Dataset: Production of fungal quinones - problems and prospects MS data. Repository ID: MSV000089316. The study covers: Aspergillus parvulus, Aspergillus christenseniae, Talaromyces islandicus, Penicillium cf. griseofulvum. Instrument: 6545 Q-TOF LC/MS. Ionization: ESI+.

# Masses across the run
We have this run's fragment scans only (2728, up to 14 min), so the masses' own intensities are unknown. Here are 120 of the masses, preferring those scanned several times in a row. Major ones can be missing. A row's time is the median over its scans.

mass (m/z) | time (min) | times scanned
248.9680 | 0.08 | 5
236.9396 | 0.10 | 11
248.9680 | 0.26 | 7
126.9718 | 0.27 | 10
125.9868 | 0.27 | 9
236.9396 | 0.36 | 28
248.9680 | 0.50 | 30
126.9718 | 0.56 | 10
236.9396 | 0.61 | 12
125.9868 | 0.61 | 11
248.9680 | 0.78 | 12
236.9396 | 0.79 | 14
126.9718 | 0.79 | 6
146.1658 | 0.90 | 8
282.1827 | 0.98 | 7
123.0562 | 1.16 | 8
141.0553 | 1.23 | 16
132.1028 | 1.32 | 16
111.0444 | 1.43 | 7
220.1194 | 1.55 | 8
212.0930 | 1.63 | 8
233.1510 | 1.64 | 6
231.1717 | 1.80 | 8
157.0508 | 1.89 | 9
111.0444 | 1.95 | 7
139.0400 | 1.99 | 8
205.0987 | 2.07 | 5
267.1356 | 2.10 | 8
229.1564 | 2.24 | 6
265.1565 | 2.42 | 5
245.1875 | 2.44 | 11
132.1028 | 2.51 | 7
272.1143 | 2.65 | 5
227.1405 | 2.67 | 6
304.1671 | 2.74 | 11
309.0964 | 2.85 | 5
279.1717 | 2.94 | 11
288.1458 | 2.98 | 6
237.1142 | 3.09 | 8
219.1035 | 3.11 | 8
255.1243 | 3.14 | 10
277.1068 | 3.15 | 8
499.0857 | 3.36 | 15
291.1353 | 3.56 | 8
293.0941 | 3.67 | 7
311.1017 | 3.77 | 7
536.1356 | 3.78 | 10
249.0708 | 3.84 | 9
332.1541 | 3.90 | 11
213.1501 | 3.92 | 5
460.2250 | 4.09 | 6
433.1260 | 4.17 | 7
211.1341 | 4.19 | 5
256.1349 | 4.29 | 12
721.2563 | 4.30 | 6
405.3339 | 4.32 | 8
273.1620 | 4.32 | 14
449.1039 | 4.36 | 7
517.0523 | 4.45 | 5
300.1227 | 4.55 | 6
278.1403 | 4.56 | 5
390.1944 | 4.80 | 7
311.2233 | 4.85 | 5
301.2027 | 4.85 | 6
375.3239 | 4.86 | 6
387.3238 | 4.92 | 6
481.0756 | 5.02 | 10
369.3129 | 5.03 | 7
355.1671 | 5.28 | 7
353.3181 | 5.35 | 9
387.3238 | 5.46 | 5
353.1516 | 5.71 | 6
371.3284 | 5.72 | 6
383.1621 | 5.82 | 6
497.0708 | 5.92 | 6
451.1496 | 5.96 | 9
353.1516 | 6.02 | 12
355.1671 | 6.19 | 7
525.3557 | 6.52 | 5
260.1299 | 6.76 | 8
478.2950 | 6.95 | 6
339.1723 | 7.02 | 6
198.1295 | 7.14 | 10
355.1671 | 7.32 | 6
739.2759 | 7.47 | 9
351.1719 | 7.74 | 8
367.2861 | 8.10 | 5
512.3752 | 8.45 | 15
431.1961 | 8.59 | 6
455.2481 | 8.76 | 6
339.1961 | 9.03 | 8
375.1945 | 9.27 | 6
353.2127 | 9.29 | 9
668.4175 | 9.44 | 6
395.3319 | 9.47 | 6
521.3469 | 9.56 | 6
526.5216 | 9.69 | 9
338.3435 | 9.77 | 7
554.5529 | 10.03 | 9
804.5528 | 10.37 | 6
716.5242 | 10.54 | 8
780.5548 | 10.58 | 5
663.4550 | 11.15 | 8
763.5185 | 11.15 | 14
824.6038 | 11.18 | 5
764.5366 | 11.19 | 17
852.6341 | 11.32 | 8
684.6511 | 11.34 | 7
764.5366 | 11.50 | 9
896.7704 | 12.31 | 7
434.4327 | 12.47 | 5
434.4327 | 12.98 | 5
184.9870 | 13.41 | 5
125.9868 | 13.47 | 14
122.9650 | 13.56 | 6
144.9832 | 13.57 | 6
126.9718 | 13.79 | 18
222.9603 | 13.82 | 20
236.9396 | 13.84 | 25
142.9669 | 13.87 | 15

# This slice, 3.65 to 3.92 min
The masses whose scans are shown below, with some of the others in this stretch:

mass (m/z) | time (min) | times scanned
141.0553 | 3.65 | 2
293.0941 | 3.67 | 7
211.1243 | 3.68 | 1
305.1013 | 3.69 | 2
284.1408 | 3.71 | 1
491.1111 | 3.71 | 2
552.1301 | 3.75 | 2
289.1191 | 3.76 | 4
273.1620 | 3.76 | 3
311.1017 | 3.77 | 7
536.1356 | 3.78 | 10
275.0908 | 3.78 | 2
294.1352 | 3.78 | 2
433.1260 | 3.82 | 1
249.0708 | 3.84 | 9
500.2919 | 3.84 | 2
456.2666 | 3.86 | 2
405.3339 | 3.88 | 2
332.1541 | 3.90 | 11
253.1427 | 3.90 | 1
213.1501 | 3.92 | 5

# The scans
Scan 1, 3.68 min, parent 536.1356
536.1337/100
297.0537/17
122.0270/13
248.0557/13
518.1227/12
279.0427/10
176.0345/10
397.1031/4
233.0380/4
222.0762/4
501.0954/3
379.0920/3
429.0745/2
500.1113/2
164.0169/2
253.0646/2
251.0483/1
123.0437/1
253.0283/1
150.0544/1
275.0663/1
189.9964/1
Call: Ion C23H26N3O10S+, likely [M+H]+ of C23H25N3O10S; structure open. (p = 0.78).
Peaks: 536.1337: precursor; 518.1227: C23H24N3O9S+ loss of H2O; 501.0954: C23H21N2O9S+ loss of H2O + NH3; 500.1113: C23H22N3O8S+ loss of 2 H2O; 429.0745: C20H17N2O7S+; 379.0920: C20H15N2O6+; 275.0663: C13H11N2O5+; 248.0557: C12H10NO5+; 222.0762: C11H12NO4+; 176.0345: C9H6NO3+; 164.0169: C8H6NOS+; 150.0544: C8H8NO2+; 123.0437: C7H7O2+; 122.0270: C3H8NO2S+

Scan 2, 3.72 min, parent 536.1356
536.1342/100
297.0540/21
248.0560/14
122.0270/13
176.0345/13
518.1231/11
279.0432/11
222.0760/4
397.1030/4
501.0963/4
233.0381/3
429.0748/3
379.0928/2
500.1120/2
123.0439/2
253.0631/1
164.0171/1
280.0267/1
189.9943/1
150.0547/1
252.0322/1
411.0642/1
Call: Ion C23H26N3O10S+, likely [M+H]+ of C23H25N3O10S; structure open. (p = 0.78).
Peaks: 536.1342: precursor; 518.1231: C23H24N3O9S+ loss of H2O; 501.0963: C23H21N2O9S+ loss of H2O + NH3; 500.1120: C23H22N3O8S+ loss of 2 H2O; 429.0748: C20H17N2O7S+; 411.0642: C20H15N2O6S+; 280.0267: C12H10NO5S+; 252.0322: C11H10NO4S+; 248.0560: C12H10NO5+; 222.0760: C11H12NO4+; 176.0345: C9H6NO3+; 150.0547: C8H8NO2+; 123.0439: C7H7O2+; 122.0270: C3H8NO2S+

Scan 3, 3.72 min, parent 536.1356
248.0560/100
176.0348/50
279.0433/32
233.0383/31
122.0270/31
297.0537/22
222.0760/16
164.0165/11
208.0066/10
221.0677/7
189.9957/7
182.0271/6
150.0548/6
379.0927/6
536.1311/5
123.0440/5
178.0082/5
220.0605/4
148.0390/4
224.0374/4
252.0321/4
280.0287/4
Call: Ion C23H26N3O10S+, likely [M+H]+ of C23H25N3O10S; structure open. (p = 0.76).
Peaks: 536.1311: precursor; 248.0560: C12H10NO5+; 224.0374: C10H10NO3S+; 222.0760: C11H12NO4+; 220.0605: C11H10NO4+; 208.0066: C9H6NO3S+; 182.0271: C8H8NO2S+; 178.0082: C3H4N3O6+; 176.0348: C9H6NO3+; 164.0165: C8H6NOS+; 150.0548: C8H8NO2+; 148.0390: C8H6NO2+; 123.0440: C7H7O2+; 122.0270: C3H8NO2S+

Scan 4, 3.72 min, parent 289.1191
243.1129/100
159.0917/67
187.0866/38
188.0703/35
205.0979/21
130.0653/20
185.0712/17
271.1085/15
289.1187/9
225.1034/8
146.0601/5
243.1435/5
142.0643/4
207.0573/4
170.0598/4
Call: [M+H]+ of C15H16N2O4, probably 3-(1H-indol-3-yl)-2-(3-oxobutanoylamino)propanoic acid, CC(=O)CC(=O)NC(Cc1c[nH]c2ccccc12)C(=O)O. (p = 0.75).
Structure candidates for C15H16N2O4 [M+H]+, most likely first: 3-(1H-indol-3-yl)-2-(3-oxobutanoylamino)propanoic acid, CC(=O)CC(=O)NC(Cc1c[nH]c2ccccc12)C(=O)O: 0.75; not listed: 0.25
Peaks: 289.1187: precursor; 271.1085: C15H15N2O3+ loss of H2O; 243.1129: C14H15N2O2+ loss of CH2O2; 188.0703: C11H10NO2+ (*C(Cc1c[nH]c2ccccc12)C(=O)O); 187.0866: C11H11N2O+; 185.0712: C11H9N2O+; 159.0917: C10H11N2+ tryptophan immonium; 146.0601: C9H8NO+; 142.0643: C10H8N+; 130.0653: C9H8N+ indolylmethyl (quinolinium)

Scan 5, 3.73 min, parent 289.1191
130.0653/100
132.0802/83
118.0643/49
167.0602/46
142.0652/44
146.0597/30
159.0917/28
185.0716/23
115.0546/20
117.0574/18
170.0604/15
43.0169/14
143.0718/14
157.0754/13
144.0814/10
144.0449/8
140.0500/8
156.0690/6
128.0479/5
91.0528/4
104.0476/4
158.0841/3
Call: [M+H]+ of C15H16N2O4, probably 3-(1H-indol-3-yl)-2-(3-oxobutanoylamino)propanoic acid, CC(=O)CC(=O)NC(Cc1c[nH]c2ccccc12)C(=O)O. (p = 0.73).
Structure candidates for C15H16N2O4 [M+H]+, most likely first: 3-(1H-indol-3-yl)-2-(3-oxobutanoylamino)propanoic acid, CC(=O)CC(=O)NC(Cc1c[nH]c2ccccc12)C(=O)O: 0.73; not listed: 0.27
Peaks: 170.0604: C11H8NO+; 167.0602: C11H7N2+; 159.0917: C10H11N2+ tryptophan immonium; 157.0754: C10H9N2+; 146.0597: C9H8NO+; 144.0449: C9H6NO+; 143.0718: C10H9N+•; 142.0652: C10H8N+; 140.0500: C10H6N+; 132.0802: C9H10N+ (*Cc1c[nH]c2ccccc12); 130.0653: C9H8N+ indolylmethyl (quinolinium); 118.0643: C8H8N+ (*c1c[nH]c2ccccc12); 117.0574: C8H7N+•; 115.0546: C9H7+; 43.0169: C2H3O+

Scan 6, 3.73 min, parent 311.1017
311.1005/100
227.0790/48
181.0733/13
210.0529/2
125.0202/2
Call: Comes out with scan 4, and together they fit one molecule, C15H16N2O4, as [M+H]+ there and [M+Na]+ here. The ion is then C15H16N2NaO4+.
Structure candidates for C15H16N2O4 [M+Na]+, most likely first: 3-(1H-indol-3-yl)-2-(3-oxobutanoylamino)propanoic acid, CC(=O)CC(=O)NC(Cc1c[nH]c2ccccc12)C(=O)O: 0.50; 3-(1H-indol-3-yl)-2-(4-oxobutanoylamino)propanoic acid, O=CCCC(=O)NC(Cc1c[nH]c2ccccc12)C(=O)O: 0.19; not listed: 0.31
Peaks: 311.1005: precursor; 227.0790: C11H12N2NaO2+ loss of C4H4O2; 210.0529: C11H9NNaO2+; 181.0733: C10H10N2Na+; 125.0202: C4H6NaO3+

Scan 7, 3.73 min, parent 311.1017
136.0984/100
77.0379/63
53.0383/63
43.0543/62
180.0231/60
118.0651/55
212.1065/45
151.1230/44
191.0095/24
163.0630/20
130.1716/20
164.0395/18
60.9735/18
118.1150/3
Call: Comes out with scan 4, and together they fit one molecule, C15H16N2O4, as [M+H]+ there and [M+Na]+ here. The ion is then C15H16N2NaO4+.
Structure candidates for C15H16N2O4 [M+Na]+, most likely first: 3-(1H-indol-3-yl)-2-(3-oxobutanoylamino)propanoic acid, CC(=O)CC(=O)NC(Cc1c[nH]c2ccccc12)C(=O)O: 0.45; 3-(1H-indol-3-yl)-2-(4-oxobutanoylamino)propanoic acid, O=CCCC(=O)NC(Cc1c[nH]c2ccccc12)C(=O)O: 0.18; not listed: 0.37
Peaks: 212.1065: C14H14NO+ loss of CH2NNaO3; 163.0630: C9H9NO2+•; 136.0984: C8H12N2+•; 118.0651: C8H8N+; 77.0379: C6H5+; 53.0383: C4H5+; 43.0543: C3H7+

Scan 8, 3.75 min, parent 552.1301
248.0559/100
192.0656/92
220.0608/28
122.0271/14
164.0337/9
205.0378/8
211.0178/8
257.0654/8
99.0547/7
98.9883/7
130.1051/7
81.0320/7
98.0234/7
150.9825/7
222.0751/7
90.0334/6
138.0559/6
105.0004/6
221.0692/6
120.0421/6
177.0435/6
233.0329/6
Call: Low-mass fragments fit 99.0547 C4H7N2O+, 98.0234 C4H4NO2+, 90.0334 C6H4N+. Formula: undetermined. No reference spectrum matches.

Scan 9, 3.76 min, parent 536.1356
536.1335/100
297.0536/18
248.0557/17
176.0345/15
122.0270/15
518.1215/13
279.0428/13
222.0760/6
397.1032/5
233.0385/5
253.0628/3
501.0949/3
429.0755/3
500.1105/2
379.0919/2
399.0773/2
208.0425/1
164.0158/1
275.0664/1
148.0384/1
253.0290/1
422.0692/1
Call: Ion C23H26N3O10S+, likely [M+H]+ of C23H25N3O10S; structure open. (p = 0.78).
Peaks: 536.1335: precursor; 518.1215: C23H24N3O9S+ loss of H2O; 501.0949: C23H21N2O9S+ loss of H2O + NH3; 500.1105: C23H22N3O8S+ loss of 2 H2O; 429.0755: C20H17N2O7S+; 422.0692: C22H16NO6S+; 379.0919: C20H15N2O6+; 275.0664: C13H11N2O5+; 248.0557: C12H10NO5+; 222.0760: C11H12NO4+; 208.0425: C10H10NO2S+; 176.0345: C9H6NO3+; 164.0158: C8H6NOS+; 148.0384: C8H6NO2+; 122.0270: C3H8NO2S+

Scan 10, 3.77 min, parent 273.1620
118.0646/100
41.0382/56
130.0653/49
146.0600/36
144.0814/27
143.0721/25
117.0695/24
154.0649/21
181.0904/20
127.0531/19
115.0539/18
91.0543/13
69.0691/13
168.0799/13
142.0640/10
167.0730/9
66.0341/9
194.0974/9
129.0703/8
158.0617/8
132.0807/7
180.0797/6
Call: The ion is C16H21N2O2+. (p = 0.91).
Structure candidates for C16H20N2O2 [M+H]+, most likely first: 2-amino-3-[1-(3-methylbut-2-enyl)indol-3-yl]propanoic acid, CC(C)=CCn1cc(CC(N)C(=O)O)c2ccccc21: 0.04; R-n-dmat, C=CC(C)(C)n1cc(CC(N)C(=O)O)c2ccccc21: 0.04; CC(C)=CCc1cccc2[nH]cc(CC(N)C(=O)O)c12: 0.04; not listed: 0.88
Peaks: 180.0797: C13H10N+; 168.0799: C12H10N+; 154.0649: C11H8N+; 146.0600: C9H8NO+; 144.0814: C10H10N+; 143.0721: C10H9N+•; 142.0640: C10H8N+; 132.0807: C9H10N+; 130.0653: C9H8N+; 129.0703: C10H9+; 127.0531: C10H7+; 118.0646: C8H8N+; 117.0695: C9H9+; 115.0539: C9H7+; 91.0543: C7H7+; 69.0691: C5H9+; 66.0341: C4H4N+; 41.0382: C3H5+

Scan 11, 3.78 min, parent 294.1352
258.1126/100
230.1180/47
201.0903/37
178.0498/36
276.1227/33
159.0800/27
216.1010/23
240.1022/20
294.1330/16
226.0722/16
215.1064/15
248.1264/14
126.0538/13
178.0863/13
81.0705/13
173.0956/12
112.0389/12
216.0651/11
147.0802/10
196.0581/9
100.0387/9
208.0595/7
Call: Ion C15H20NO5+, likely [M+H]+ of C15H19NO5; structure open. (p = 0.79).
Peaks: 294.1330: precursor; 276.1227: C15H18NO4+ loss of H2O; 258.1126: C15H16NO3+ loss of 2 H2O; 248.1264: C14H18NO3+ loss of CH2O2; 240.1022: C15H14NO2+ loss of 3 H2O; 230.1180: C14H16NO2+ loss of CH2O2 + H2O; 216.1010: C13H14NO2+ loss of C2H6O3; 216.0651: C12H10NO3+; 215.1064: C14H15O2+ loss of CH5NO3; 208.0595: C10H10NO4+ loss of C5H10O; 201.0903: C13H13O2+ loss of C2H7NO3; 178.0863: C10H12NO2+; 178.0498: C9H8NO3+; 173.0956: C12H13O+; 159.0800: C11H11O+; 147.0802: C10H11O+; 126.0538: C6H8NO2+; 112.0389: C5H6NO2+; 100.0387: C4H6NO2+; 81.0705: C6H9+

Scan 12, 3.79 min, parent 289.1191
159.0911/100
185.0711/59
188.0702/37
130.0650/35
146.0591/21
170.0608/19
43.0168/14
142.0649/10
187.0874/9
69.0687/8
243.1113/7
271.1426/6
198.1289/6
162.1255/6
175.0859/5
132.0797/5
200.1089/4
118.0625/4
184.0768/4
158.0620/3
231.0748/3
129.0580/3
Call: [M+H]+ of C15H16N2O4, probably 3-(1H-indol-3-yl)-2-(3-oxobutanoylamino)propanoic acid, CC(=O)CC(=O)NC(Cc1c[nH]c2ccccc12)C(=O)O. (p = 0.73). Class: Carboxylic acids and derivatives.
Structure candidates for C15H16N2O4 [M+H]+, most likely first: 3-(1H-indol-3-yl)-2-(3-oxobutanoylamino)propanoic acid, CC(=O)CC(=O)NC(Cc1c[nH]c2ccccc12)C(=O)O: 0.73; not listed: 0.27
Peaks: 243.1113: C14H15N2O2+ loss of CH2O2; 188.0702: C11H10NO2+ (*C(Cc1c[nH]c2ccccc12)C(=O)O); 185.0711: C11H9N2O+; 175.0859: C10H11N2O+; 159.0911: C10H11N2+ tryptophan immonium; 146.0591: C9H8NO+; 142.0649: C10H8N+; 132.0797: C9H10N+ (*Cc1c[nH]c2ccccc12); 130.0650: C9H8N+ indolylmethyl (quinolinium); 69.0687: C5H9+; 43.0168: C2H3O+

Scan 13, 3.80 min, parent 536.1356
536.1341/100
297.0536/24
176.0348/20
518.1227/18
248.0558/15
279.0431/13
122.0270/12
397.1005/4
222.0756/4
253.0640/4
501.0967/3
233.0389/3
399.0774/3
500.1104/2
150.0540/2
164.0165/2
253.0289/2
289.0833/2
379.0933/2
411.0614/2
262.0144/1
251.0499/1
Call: Ion C23H26N3O10S+, likely [M+H]+ of C23H25N3O10S; structure open. (p = 0.77).
Peaks: 536.1341: precursor; 518.1227: C23H24N3O9S+ loss of H2O; 501.0967: C23H21N2O9S+ loss of H2O + NH3; 500.1104: C23H22N3O8S+ loss of 2 H2O; 399.0774: C20H17NO6S+•; 397.1005: C20H17N2O7+; 289.0833: C11H17N2O5S+; 248.0558: C12H10NO5+; 222.0756: C11H12NO4+; 164.0165: C8H6NOS+; 150.0540: C8H8NO2+; 122.0270: C3H8NO2S+

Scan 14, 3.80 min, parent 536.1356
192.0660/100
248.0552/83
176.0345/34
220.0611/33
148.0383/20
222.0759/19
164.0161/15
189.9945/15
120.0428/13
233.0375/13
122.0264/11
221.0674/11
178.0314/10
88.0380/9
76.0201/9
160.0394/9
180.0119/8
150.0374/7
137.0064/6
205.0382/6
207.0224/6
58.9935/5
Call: Ion C23H26N3O10S+, likely [M+H]+ of C23H25N3O10S; structure open. This scan alone may not settle the call. (p = 0.72).
Peaks: 222.0759: C11H12NO4+; 220.0611: C11H10NO4+; 192.0660: C10H10NO3+; 180.0119: C8H6NO2S+; 178.0314: C9H8NOS+; 176.0345: C9H6NO3+; 164.0161: C8H6NOS+; 160.0394: C9H6NO2+; 150.0374: C8H8NS+; 148.0383: C8H6NO2+; 122.0264: C3H8NO2S+

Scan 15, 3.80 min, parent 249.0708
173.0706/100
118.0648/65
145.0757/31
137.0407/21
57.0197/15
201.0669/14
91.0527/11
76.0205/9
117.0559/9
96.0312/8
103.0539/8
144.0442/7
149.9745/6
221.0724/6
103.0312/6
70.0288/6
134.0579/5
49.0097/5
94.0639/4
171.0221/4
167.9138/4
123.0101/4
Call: Ion C12H13N2O2S+, likely [M+H]+ of C12H12N2O2S; structure open. (p = 0.97).
Structure candidates for C12H12N2O2S [M+H]+, most likely first: CSC1NC(=O)C(=Cc2ccccc2)N=C1O (in silico): 0.12; not listed: 0.88
Peaks: 173.0706: C10H9N2O+ loss of C2H4OS; 171.0221: C6H7N2O2S+ loss of C6H6; 145.0757: C9H9N2+; 144.0442: C9H6NO+; 137.0407: C8H9S+; 118.0648: C8H8N+; 103.0539: C8H7+; 103.0312: C3H7N2S+; 94.0639: C6H8N+; 76.0205: C2H6NS+; 70.0288: C3H4NO+; 49.0097: CH5S+

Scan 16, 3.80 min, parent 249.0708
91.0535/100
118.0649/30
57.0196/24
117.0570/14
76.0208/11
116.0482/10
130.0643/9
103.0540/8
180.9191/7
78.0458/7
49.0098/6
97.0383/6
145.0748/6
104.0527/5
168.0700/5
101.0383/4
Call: Ion C12H13N2O2S+, likely [M+H]+ of C12H12N2O2S; structure open. (p = 0.98).
Structure candidates for C12H12N2O2S [M+H]+, most likely first: CSC1NC(=O)C(=Cc2ccccc2)NC1=O (in silico): 0.17; not listed: 0.83
Peaks: 145.0748: C9H9N2+; 130.0643: C9H8N+; 118.0649: C8H8N+; 117.0570: C8H7N+•; 116.0482: C8H6N+; 103.0540: C8H7+; 101.0383: C8H5+; 91.0535: C7H7+; 76.0208: C2H6NS+; 49.0098: CH5S+

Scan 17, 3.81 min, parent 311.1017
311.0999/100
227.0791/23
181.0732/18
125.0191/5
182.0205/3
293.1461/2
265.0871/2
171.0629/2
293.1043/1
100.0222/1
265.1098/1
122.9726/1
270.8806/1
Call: Comes out with scan 4, and the two masses fit one molecule, C15H16N2O4, as [M+H]+ there and [M+Na]+ here. That would make the ion C15H16N2NaO4+.
Structure candidates for C15H16N2O4 [M+Na]+, most likely first: 3-(1H-indol-3-yl)-2-(3-oxobutanoylamino)propanoic acid, CC(=O)CC(=O)NC(Cc1c[nH]c2ccccc12)C(=O)O: 0.50; 3-(1H-indol-3-yl)-2-(4-oxobutanoylamino)propanoic acid, O=CCCC(=O)NC(Cc1c[nH]c2ccccc12)C(=O)O: 0.19; not listed: 0.31
Peaks: 311.0999: precursor; 227.0791: C11H12N2NaO2+ loss of C4H4O2; 182.0205: C9H5NNaO2+; 181.0732: C10H10N2Na+

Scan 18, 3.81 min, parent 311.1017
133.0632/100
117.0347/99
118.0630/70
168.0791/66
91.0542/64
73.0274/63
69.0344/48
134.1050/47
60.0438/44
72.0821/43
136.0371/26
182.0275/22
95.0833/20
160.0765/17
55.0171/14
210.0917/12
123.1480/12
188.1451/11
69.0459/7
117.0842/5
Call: Appears at about the same time as scan 4, and the two masses fit one molecule, C15H16N2O4, as [M+H]+ there and [M+Na]+ here. The ion is then C15H16N2NaO4+.

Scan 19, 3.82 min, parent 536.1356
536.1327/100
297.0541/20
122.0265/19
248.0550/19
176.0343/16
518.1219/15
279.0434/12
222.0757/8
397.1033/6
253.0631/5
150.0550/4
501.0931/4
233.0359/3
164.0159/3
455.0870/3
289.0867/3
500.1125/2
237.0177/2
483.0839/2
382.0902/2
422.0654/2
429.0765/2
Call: Ion C23H26N3O10S+, likely [M+H]+ of C23H25N3O10S; structure open. (p = 0.76).
Peaks: 536.1327: precursor; 518.1219: C23H24N3O9S+ loss of H2O; 501.0931: C23H21N2O9S+ loss of H2O + NH3; 500.1125: C23H22N3O8S+ loss of 2 H2O; 483.0839: C23H19N2O8S+ loss of 2 H2O + NH3; 222.0757: C11H12NO4+; 176.0343: C9H6NO3+; 164.0159: C8H6NOS+; 150.0550: C8H8NO2+; 122.0265: C3H8NO2S+

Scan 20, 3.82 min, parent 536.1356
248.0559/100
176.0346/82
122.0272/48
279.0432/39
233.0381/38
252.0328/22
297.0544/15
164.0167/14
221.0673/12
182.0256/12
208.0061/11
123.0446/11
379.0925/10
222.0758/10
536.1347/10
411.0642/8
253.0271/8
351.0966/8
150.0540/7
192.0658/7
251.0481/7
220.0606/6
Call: Ion C23H26N3O10S+, likely [M+H]+ of C23H25N3O10S; structure open. (p = 0.74).
Peaks: 536.1347: precursor; 411.0642: C20H15N2O6S+; 379.0925: C20H15N2O6+; 351.0966: C19H15N2O5+; 252.0328: C11H10NO4S+; 248.0559: C12H10NO5+; 222.0758: C11H12NO4+; 221.0673: C11H11NO4+•; 220.0606: C11H10NO4+; 208.0061: C9H6NO3S+; 192.0658: C10H10NO3+; 182.0256: C8H8NO2S+; 176.0346: C9H6NO3+; 164.0167: C8H6NOS+; 150.0540: C8H8NO2+; 123.0446: C7H7O2+; 122.0272: C3H8NO2S+

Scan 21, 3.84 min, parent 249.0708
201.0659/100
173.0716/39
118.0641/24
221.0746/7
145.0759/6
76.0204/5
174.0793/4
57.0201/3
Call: Ion C12H13N2O2S+, likely [M+H]+ of C12H12N2O2S; structure open. (p = 0.80).
Structure candidates for C12H12N2O2S [M+H]+, most likely first: CSC1NC(=O)C(=Cc2ccccc2)NC1=O (in silico): 0.16; not listed: 0.84
Peaks: 221.0746: C11H13N2OS+ loss of CO; 201.0659: C11H9N2O2+ loss of CH4S; 145.0759: C9H9N2+; 118.0641: C8H8N+; 76.0204: C2H6NS+

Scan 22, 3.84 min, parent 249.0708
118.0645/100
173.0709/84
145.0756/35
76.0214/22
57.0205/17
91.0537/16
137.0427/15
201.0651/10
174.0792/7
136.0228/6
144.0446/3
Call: Ion C12H13N2O2S+, likely [M+H]+ of C12H12N2O2S; structure open. (p = 0.99).
Structure candidates for C12H12N2O2S [M+H]+, most likely first: CSC1NC(=O)C(=Cc2ccccc2)N=C1O (in silico): 0.12; not listed: 0.88
Peaks: 201.0651: C11H9N2O2+ loss of CH4S; 173.0709: C10H9N2O+ loss of C2H4OS; 145.0756: C9H9N2+; 118.0645: C8H8N+; 91.0537: C7H7+; 76.0214: C2H6NS+

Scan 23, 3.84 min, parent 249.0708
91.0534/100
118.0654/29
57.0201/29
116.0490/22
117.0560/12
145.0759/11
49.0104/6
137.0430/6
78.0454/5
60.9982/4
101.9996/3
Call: Ion C12H13N2O2S+, likely [M+H]+ of C12H12N2O2S; structure open. (p = 0.96).
Structure candidates for C12H12N2O2S [M+H]+, most likely first: CSC1NC(=O)C(=Cc2ccccc2)NC1=O (in silico): 0.17; not listed: 0.83
Peaks: 145.0759: C9H9N2+; 118.0654: C8H8N+; 117.0560: C8H7N+•; 116.0490: C8H6N+; 91.0534: C7H7+; 49.0104: CH5S+

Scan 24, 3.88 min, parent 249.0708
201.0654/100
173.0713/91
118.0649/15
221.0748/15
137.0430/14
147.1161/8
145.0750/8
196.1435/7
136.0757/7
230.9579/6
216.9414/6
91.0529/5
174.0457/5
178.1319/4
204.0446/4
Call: Ion C12H13N2O2S+, likely [M+H]+ of C12H12N2O2S; structure open. (p = 0.78).
Structure candidates for C12H12N2O2S [M+H]+, most likely first: CSC1NC(=O)C(=Cc2ccccc2)NC1=O (in silico): 0.16; not listed: 0.84
Peaks: 221.0748: C11H13N2OS+ loss of CO; 201.0654: C11H9N2O2+ loss of CH4S; 173.0713: C10H9N2O+ loss of C2H4OS; 145.0750: C9H9N2+; 136.0757: C8H10NO+; 118.0649: C8H8N+

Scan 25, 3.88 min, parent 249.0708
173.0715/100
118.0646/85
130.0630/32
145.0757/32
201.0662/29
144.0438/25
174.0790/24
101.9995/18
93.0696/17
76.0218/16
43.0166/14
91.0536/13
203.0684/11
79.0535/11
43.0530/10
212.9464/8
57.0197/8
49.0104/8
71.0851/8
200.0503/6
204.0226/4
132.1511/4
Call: Ion C12H13N2O2S+, likely [M+H]+ of C12H12N2O2S; structure open. (p = 0.96).
Structure candidates for C12H12N2O2S [M+H]+, most likely first: CSC1NC(=O)C(=Cc2ccccc2)N=C1O (in silico): 0.12; not listed: 0.88
Peaks: 201.0662: C11H9N2O2+ loss of CH4S; 174.0790: C10H10N2O+•; 145.0757: C9H9N2+; 144.0438: C9H6NO+; 118.0646: C8H8N+; 93.0696: C7H9+; 91.0536: C7H7+; 79.0535: C6H7+; 76.0218: C2H6NS+; 49.0104: CH5S+

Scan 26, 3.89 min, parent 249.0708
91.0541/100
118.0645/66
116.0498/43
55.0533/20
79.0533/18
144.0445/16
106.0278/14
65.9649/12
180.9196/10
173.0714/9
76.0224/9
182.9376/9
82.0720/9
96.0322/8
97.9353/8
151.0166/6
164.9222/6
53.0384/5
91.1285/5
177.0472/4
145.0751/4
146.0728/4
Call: Ion C12H13N2O2S+, likely [M+H]+ of C12H12N2O2S; structure open. (p = 0.80).
Peaks: 173.0714: C10H9N2O+ loss of C2H4OS; 144.0445: C9H6NO+; 118.0645: C8H8N+; 116.0498: C8H6N+; 106.0278: C6H4NO+; 91.0541: C7H7+; 79.0533: C6H7+; 55.0533: C4H7+; 53.0384: C4H5+

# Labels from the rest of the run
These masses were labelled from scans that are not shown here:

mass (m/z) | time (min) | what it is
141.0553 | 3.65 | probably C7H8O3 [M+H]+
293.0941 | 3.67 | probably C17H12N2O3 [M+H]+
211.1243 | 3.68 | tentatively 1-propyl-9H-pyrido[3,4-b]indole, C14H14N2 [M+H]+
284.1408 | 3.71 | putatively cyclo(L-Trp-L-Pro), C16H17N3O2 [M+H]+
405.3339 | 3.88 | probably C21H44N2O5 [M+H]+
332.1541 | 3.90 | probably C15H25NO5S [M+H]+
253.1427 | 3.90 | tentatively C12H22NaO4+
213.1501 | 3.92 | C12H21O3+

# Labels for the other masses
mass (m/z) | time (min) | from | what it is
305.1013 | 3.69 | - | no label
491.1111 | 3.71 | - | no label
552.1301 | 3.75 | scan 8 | no label
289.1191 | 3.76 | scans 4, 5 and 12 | likely 3-(1H-indol-3-yl)-2-(3-oxobutanoylamino)propanoic acid, C15H16N2O4 [M+H]+
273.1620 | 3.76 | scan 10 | C16H21N2O2+
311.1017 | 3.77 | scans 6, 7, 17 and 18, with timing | probably [M+Na]+ of the molecule that gives 289.1191 (C15H16N2O4)
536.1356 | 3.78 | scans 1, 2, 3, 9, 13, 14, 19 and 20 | probably C23H25N3O10S [M+H]+
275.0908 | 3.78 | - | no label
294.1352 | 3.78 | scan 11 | probably C15H19NO5 [M+H]+
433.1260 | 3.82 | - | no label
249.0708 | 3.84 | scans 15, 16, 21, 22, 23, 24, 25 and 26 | probably C12H12N2O2S [M+H]+
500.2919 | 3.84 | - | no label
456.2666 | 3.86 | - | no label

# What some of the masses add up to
- At 3.76 min, 2 masses probably come from one molecule, likely 3-(1H-indol-3-yl)-2-(3-oxobutanoylamino)propanoic acid (C15H16N2O4): 289.1191 [M+H]+ and 311.1017 [M+Na]+.